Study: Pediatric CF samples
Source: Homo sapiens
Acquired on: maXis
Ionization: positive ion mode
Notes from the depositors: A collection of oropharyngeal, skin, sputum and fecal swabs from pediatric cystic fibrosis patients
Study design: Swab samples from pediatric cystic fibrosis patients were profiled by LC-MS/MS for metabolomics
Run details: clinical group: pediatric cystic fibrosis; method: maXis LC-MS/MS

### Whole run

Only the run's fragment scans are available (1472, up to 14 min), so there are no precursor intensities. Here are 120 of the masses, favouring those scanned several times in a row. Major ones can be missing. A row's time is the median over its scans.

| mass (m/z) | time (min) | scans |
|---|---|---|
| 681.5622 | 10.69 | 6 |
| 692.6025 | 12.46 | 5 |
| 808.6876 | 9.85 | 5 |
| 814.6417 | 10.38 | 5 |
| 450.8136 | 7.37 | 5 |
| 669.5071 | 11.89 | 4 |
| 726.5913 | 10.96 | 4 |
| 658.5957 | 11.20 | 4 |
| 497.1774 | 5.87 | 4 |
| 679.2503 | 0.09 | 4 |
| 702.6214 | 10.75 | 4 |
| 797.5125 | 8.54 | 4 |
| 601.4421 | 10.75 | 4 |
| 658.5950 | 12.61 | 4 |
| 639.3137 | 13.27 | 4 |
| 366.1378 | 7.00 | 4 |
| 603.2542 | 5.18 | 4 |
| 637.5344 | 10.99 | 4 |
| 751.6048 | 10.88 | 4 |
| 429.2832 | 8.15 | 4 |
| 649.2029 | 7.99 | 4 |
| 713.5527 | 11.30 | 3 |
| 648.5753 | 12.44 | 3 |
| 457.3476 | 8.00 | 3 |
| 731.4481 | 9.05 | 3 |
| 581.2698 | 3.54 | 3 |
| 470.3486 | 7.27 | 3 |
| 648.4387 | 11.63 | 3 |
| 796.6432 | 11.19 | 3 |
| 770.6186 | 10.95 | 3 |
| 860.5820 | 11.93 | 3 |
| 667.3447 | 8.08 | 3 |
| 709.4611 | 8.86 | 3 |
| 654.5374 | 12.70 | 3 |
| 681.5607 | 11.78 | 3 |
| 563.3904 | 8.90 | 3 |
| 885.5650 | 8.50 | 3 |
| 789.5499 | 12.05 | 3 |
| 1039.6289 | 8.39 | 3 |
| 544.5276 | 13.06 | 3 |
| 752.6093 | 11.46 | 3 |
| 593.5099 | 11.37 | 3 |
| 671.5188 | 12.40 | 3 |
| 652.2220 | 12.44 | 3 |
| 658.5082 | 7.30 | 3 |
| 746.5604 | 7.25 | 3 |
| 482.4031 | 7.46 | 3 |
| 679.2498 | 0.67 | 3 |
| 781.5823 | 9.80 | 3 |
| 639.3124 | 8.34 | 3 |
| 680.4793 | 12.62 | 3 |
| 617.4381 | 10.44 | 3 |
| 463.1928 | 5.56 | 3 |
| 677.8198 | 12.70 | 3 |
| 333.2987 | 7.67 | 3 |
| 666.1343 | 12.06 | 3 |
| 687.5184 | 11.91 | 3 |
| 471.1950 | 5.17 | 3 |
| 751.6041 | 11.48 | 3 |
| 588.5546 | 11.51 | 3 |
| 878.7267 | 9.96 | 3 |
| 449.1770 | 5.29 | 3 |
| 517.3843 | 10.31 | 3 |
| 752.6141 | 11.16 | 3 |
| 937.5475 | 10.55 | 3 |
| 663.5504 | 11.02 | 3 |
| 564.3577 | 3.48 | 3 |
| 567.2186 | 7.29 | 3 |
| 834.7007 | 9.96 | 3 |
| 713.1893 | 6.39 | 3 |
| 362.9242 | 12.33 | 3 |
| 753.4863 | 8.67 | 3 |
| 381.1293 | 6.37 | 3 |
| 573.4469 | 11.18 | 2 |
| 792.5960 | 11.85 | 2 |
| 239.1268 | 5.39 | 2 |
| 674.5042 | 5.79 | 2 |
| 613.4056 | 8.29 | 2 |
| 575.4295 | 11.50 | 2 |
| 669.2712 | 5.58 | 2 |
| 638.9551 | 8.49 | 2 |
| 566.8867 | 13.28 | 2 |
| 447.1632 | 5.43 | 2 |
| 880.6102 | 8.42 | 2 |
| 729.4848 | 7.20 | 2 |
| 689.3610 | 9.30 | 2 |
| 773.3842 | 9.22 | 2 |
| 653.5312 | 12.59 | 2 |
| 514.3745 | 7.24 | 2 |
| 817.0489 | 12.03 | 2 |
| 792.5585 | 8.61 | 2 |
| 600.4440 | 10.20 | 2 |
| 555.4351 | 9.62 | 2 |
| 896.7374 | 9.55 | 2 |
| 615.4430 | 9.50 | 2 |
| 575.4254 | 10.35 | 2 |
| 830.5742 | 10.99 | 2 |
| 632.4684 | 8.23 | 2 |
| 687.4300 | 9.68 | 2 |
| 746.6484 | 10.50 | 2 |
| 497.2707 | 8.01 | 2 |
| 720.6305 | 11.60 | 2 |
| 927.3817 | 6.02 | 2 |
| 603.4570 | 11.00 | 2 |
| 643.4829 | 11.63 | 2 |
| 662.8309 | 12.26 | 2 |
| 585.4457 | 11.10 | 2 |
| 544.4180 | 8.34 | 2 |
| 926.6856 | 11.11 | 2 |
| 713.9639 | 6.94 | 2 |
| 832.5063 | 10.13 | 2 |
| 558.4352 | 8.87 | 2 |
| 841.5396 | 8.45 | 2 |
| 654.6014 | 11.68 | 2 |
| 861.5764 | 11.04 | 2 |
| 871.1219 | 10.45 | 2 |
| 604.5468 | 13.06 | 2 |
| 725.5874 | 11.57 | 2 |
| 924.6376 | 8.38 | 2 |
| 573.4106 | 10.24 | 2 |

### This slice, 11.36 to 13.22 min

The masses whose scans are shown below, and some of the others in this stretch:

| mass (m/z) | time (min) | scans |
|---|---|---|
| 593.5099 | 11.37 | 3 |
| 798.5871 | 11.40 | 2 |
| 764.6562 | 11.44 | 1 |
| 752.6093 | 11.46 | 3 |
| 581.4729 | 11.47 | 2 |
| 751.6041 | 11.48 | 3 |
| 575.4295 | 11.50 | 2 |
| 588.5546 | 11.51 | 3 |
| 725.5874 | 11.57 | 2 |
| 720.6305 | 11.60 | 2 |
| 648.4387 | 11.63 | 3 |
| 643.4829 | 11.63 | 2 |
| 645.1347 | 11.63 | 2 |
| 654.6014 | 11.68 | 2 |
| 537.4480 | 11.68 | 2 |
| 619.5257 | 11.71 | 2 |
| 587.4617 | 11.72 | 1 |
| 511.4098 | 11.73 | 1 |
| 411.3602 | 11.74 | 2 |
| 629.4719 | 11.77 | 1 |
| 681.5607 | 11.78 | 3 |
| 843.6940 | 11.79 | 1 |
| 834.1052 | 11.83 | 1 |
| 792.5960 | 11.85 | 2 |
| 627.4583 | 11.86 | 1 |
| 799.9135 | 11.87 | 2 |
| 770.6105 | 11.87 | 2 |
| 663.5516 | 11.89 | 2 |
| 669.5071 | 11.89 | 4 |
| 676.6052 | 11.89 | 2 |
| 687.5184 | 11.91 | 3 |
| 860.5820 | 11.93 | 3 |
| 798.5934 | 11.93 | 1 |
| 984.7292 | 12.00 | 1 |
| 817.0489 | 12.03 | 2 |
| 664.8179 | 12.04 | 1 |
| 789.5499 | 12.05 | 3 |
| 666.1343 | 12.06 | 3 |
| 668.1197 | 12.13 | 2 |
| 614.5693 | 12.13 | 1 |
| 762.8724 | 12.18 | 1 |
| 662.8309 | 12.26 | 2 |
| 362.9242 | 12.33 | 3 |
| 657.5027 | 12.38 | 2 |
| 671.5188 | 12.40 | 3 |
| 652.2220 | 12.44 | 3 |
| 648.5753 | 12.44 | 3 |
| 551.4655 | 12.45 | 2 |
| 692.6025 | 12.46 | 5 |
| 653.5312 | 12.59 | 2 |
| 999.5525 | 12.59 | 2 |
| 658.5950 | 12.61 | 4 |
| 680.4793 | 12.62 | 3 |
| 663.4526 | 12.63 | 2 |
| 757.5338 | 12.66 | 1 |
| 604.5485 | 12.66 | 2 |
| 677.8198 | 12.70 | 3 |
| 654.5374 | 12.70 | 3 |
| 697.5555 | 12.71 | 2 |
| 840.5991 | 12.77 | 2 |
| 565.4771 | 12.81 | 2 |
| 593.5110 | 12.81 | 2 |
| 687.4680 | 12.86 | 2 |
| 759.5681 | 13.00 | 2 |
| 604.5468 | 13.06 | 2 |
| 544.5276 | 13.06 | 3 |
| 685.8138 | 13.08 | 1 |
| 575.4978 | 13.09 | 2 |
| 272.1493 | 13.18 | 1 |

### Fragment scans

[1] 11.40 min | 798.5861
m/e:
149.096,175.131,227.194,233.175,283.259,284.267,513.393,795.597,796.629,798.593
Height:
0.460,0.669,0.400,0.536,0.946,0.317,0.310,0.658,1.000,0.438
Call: Low-mass fragments fit 149.096 C10H13O+.

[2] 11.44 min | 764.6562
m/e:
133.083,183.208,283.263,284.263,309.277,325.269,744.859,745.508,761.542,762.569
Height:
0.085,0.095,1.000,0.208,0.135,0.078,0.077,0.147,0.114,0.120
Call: Unknown.

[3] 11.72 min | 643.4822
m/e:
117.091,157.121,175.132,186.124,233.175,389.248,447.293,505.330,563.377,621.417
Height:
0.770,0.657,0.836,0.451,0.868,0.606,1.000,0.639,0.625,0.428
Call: Low-mass fragments fit 117.091 C6H13O2+.

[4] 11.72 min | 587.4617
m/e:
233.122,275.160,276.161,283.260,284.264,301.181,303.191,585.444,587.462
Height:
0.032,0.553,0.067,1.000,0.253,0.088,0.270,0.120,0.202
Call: Tentative composition C37H63O5+. This scan alone may not settle the call.

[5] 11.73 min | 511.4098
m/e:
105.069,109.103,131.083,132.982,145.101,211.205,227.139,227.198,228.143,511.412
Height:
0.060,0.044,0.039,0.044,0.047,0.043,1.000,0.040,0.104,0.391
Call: Low-mass fragments fit 105.069 C8H9+. Formula candidates: C29H55N2O5+, score 0.13.

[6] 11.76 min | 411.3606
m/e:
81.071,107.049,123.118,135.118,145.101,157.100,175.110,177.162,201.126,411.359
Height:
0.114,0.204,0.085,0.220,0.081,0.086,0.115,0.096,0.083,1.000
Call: Tentative composition C29H47O+.

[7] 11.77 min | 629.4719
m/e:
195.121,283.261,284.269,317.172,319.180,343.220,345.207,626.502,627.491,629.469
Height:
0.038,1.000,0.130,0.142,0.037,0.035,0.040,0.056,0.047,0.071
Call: Tentative composition C39H65O6+. This scan alone may not settle the call.
Peaks:
  629.469 = C39H65O6+ (precursor)
  317.172 = C19H25O4+
  283.261 = C18H35O2+

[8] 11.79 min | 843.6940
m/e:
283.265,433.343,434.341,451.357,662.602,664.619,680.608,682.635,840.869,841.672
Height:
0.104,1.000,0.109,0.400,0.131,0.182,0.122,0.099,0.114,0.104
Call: Tentative composition C58H92NaO2+. This scan alone may not settle the call.
Peaks:
  451.357 = C31H47O2+
  433.343 = C29H46NaO+

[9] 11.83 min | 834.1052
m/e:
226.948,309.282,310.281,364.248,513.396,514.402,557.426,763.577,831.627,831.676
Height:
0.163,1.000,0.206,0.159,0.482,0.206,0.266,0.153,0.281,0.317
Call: No confident match or formula.

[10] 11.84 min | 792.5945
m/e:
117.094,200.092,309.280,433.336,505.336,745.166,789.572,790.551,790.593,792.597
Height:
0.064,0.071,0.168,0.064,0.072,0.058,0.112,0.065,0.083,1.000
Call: Ion formula C44H83NNaO9+; adduct and structure open. This ion alone may not settle the call.

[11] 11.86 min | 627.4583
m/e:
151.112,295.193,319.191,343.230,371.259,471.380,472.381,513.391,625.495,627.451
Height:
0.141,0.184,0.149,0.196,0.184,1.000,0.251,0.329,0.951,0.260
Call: Tentative composition C37H64NaO6+. This ion alone may not settle the call.

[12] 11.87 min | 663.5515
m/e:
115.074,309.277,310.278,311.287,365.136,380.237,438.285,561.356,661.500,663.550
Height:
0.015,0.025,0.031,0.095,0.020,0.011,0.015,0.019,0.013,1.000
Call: Tentative composition C41H75O6+. This scan alone may not settle the call.

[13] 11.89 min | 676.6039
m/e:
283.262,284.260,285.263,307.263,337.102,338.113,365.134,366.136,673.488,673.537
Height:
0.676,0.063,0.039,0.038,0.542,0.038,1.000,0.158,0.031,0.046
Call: Tentative composition C39H82NO7+.

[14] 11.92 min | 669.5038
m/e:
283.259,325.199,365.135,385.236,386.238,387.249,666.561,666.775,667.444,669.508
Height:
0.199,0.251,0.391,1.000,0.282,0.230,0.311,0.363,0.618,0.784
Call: Tentative composition C42H69O6+. This scan alone may not settle the call.

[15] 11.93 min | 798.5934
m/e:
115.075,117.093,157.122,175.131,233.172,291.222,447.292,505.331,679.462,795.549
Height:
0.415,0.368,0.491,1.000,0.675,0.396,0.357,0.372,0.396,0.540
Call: Low-mass fragments fit 157.122 C9H17O2+, 115.075 C6H11O2+.

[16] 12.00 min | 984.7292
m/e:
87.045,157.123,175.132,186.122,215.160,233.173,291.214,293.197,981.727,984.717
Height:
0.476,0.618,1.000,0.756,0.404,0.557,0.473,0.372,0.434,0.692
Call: Low-mass fragments fit 87.045 C4H7O2+.

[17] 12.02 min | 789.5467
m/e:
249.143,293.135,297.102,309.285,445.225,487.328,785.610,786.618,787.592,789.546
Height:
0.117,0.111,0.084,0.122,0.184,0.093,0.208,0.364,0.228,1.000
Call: Not annotated.

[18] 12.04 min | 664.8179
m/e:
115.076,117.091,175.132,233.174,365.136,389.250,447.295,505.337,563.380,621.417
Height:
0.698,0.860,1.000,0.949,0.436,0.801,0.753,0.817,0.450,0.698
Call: Low-mass fragments fit 117.091 C6H13O2+, 115.076 C6H11O2+.

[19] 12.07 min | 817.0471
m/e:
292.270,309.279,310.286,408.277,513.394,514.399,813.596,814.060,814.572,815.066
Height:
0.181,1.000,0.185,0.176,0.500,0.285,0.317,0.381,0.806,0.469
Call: Unknown.

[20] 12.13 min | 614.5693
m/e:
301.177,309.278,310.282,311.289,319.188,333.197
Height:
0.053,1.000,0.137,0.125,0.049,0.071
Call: Ion C37H76NO5+, likely [M+NH4]+ of C37H72O5; structure open.
Peaks:
  309.278 = C20H37O2+

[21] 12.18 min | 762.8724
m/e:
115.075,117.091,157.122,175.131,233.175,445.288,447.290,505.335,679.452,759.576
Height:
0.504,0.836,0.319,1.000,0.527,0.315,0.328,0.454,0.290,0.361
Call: Low-mass fragments fit 157.122 C9H17O2+, 117.091 C6H13O2+, 115.075 C6H11O2+.

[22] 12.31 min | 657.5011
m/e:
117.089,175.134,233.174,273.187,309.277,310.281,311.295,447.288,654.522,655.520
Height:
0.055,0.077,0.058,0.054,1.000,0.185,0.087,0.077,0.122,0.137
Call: Tentative composition C39H70NaO6+. This ion alone may not settle the call.
Peaks:
  311.295 = C20H39O2+
  309.277 = C20H37O2+
  233.174 = C12H25O4+

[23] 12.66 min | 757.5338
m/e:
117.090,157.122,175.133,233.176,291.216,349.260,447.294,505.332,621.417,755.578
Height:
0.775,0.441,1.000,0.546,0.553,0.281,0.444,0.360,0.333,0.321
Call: Low-mass fragments fit 157.122 C9H17O2+.

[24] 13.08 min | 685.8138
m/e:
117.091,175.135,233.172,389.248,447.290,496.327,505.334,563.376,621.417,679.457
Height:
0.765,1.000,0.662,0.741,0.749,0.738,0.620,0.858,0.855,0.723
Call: Low-mass fragments fit 117.091 C6H13O2+.

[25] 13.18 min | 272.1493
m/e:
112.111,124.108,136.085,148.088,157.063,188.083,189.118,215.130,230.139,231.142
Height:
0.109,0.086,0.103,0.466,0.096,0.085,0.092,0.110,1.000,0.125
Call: Losses from the precursor: C2H2O to 230.139. Low-mass fragments fit 112.111 C7H14N+.

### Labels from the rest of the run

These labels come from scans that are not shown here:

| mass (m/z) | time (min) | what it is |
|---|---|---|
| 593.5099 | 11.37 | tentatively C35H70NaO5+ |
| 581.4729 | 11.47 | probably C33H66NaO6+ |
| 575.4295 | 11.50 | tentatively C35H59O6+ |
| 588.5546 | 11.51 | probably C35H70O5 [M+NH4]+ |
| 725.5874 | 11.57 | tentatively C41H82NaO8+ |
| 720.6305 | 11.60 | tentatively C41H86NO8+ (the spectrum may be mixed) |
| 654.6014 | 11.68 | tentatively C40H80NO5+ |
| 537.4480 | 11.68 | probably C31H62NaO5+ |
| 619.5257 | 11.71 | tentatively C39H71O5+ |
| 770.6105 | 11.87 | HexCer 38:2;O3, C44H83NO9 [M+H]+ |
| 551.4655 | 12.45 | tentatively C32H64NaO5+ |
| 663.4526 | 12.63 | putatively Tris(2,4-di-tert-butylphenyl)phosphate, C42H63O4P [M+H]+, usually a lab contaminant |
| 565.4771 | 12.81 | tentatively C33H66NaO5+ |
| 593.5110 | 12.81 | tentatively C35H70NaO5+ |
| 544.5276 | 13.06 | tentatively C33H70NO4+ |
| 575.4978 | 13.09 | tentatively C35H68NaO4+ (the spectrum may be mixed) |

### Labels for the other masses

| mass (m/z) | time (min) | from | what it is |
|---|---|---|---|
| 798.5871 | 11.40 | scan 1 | unassigned |
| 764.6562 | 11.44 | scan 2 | unassigned |
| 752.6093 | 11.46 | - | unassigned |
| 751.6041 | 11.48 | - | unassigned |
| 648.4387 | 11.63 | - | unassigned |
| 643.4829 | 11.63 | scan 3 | unassigned |
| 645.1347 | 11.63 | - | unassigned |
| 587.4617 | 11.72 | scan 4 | tentatively C37H63O5+ |
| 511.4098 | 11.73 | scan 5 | unassigned |
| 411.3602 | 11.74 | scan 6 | tentatively C29H47O+ |
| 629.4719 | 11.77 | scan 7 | tentatively C39H65O6+ |
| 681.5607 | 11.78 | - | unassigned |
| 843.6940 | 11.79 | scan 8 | tentatively C58H92NaO2+ |
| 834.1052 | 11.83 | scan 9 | unassigned |
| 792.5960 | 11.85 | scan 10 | probably C44H83NNaO9+ |
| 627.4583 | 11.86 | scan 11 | tentatively C37H64NaO6+ |
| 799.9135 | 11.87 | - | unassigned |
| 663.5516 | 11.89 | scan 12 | tentatively C41H75O6+ |
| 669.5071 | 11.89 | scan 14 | tentatively C42H69O6+ |
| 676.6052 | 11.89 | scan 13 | tentatively C39H82NO7+ |
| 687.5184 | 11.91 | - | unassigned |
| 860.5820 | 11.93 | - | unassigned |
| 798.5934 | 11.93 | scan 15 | unassigned |
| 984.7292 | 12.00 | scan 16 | unassigned |
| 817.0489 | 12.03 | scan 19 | unassigned |
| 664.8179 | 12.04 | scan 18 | unassigned |
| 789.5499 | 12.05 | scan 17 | unassigned |
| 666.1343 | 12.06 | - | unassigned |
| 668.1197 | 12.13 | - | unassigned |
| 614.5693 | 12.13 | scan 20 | probably C37H72O5 [M+NH4]+ |
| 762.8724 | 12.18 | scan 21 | unassigned |
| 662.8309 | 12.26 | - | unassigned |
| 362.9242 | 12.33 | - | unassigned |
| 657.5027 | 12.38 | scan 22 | tentatively C39H70NaO6+ |
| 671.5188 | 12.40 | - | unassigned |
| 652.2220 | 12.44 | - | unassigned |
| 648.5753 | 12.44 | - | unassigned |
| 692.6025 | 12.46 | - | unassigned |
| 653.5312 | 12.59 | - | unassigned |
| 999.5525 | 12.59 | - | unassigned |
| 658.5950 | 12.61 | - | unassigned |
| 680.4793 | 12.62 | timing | probably [M+NH4]+ of the molecule that gives 663.4526 (putatively Tris(2,4-di-tert-butylphenyl)phosphate), usually a lab contaminant |
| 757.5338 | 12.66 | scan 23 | unassigned |
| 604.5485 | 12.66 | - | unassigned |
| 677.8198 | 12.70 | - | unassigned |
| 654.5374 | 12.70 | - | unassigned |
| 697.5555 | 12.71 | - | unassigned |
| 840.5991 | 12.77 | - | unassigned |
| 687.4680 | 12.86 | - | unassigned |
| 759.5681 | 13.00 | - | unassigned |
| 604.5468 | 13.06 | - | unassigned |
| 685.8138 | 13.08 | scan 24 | unassigned |
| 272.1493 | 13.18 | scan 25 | unassigned |

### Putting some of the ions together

- At 12.63 min, 2 masses probably come from one molecule, putatively Tris(2,4-di-tert-butylphenyl)phosphate (C42H63O4P), usually a lab contaminant: 663.4526 [M+H]+ and 680.4793 [M+NH4]+.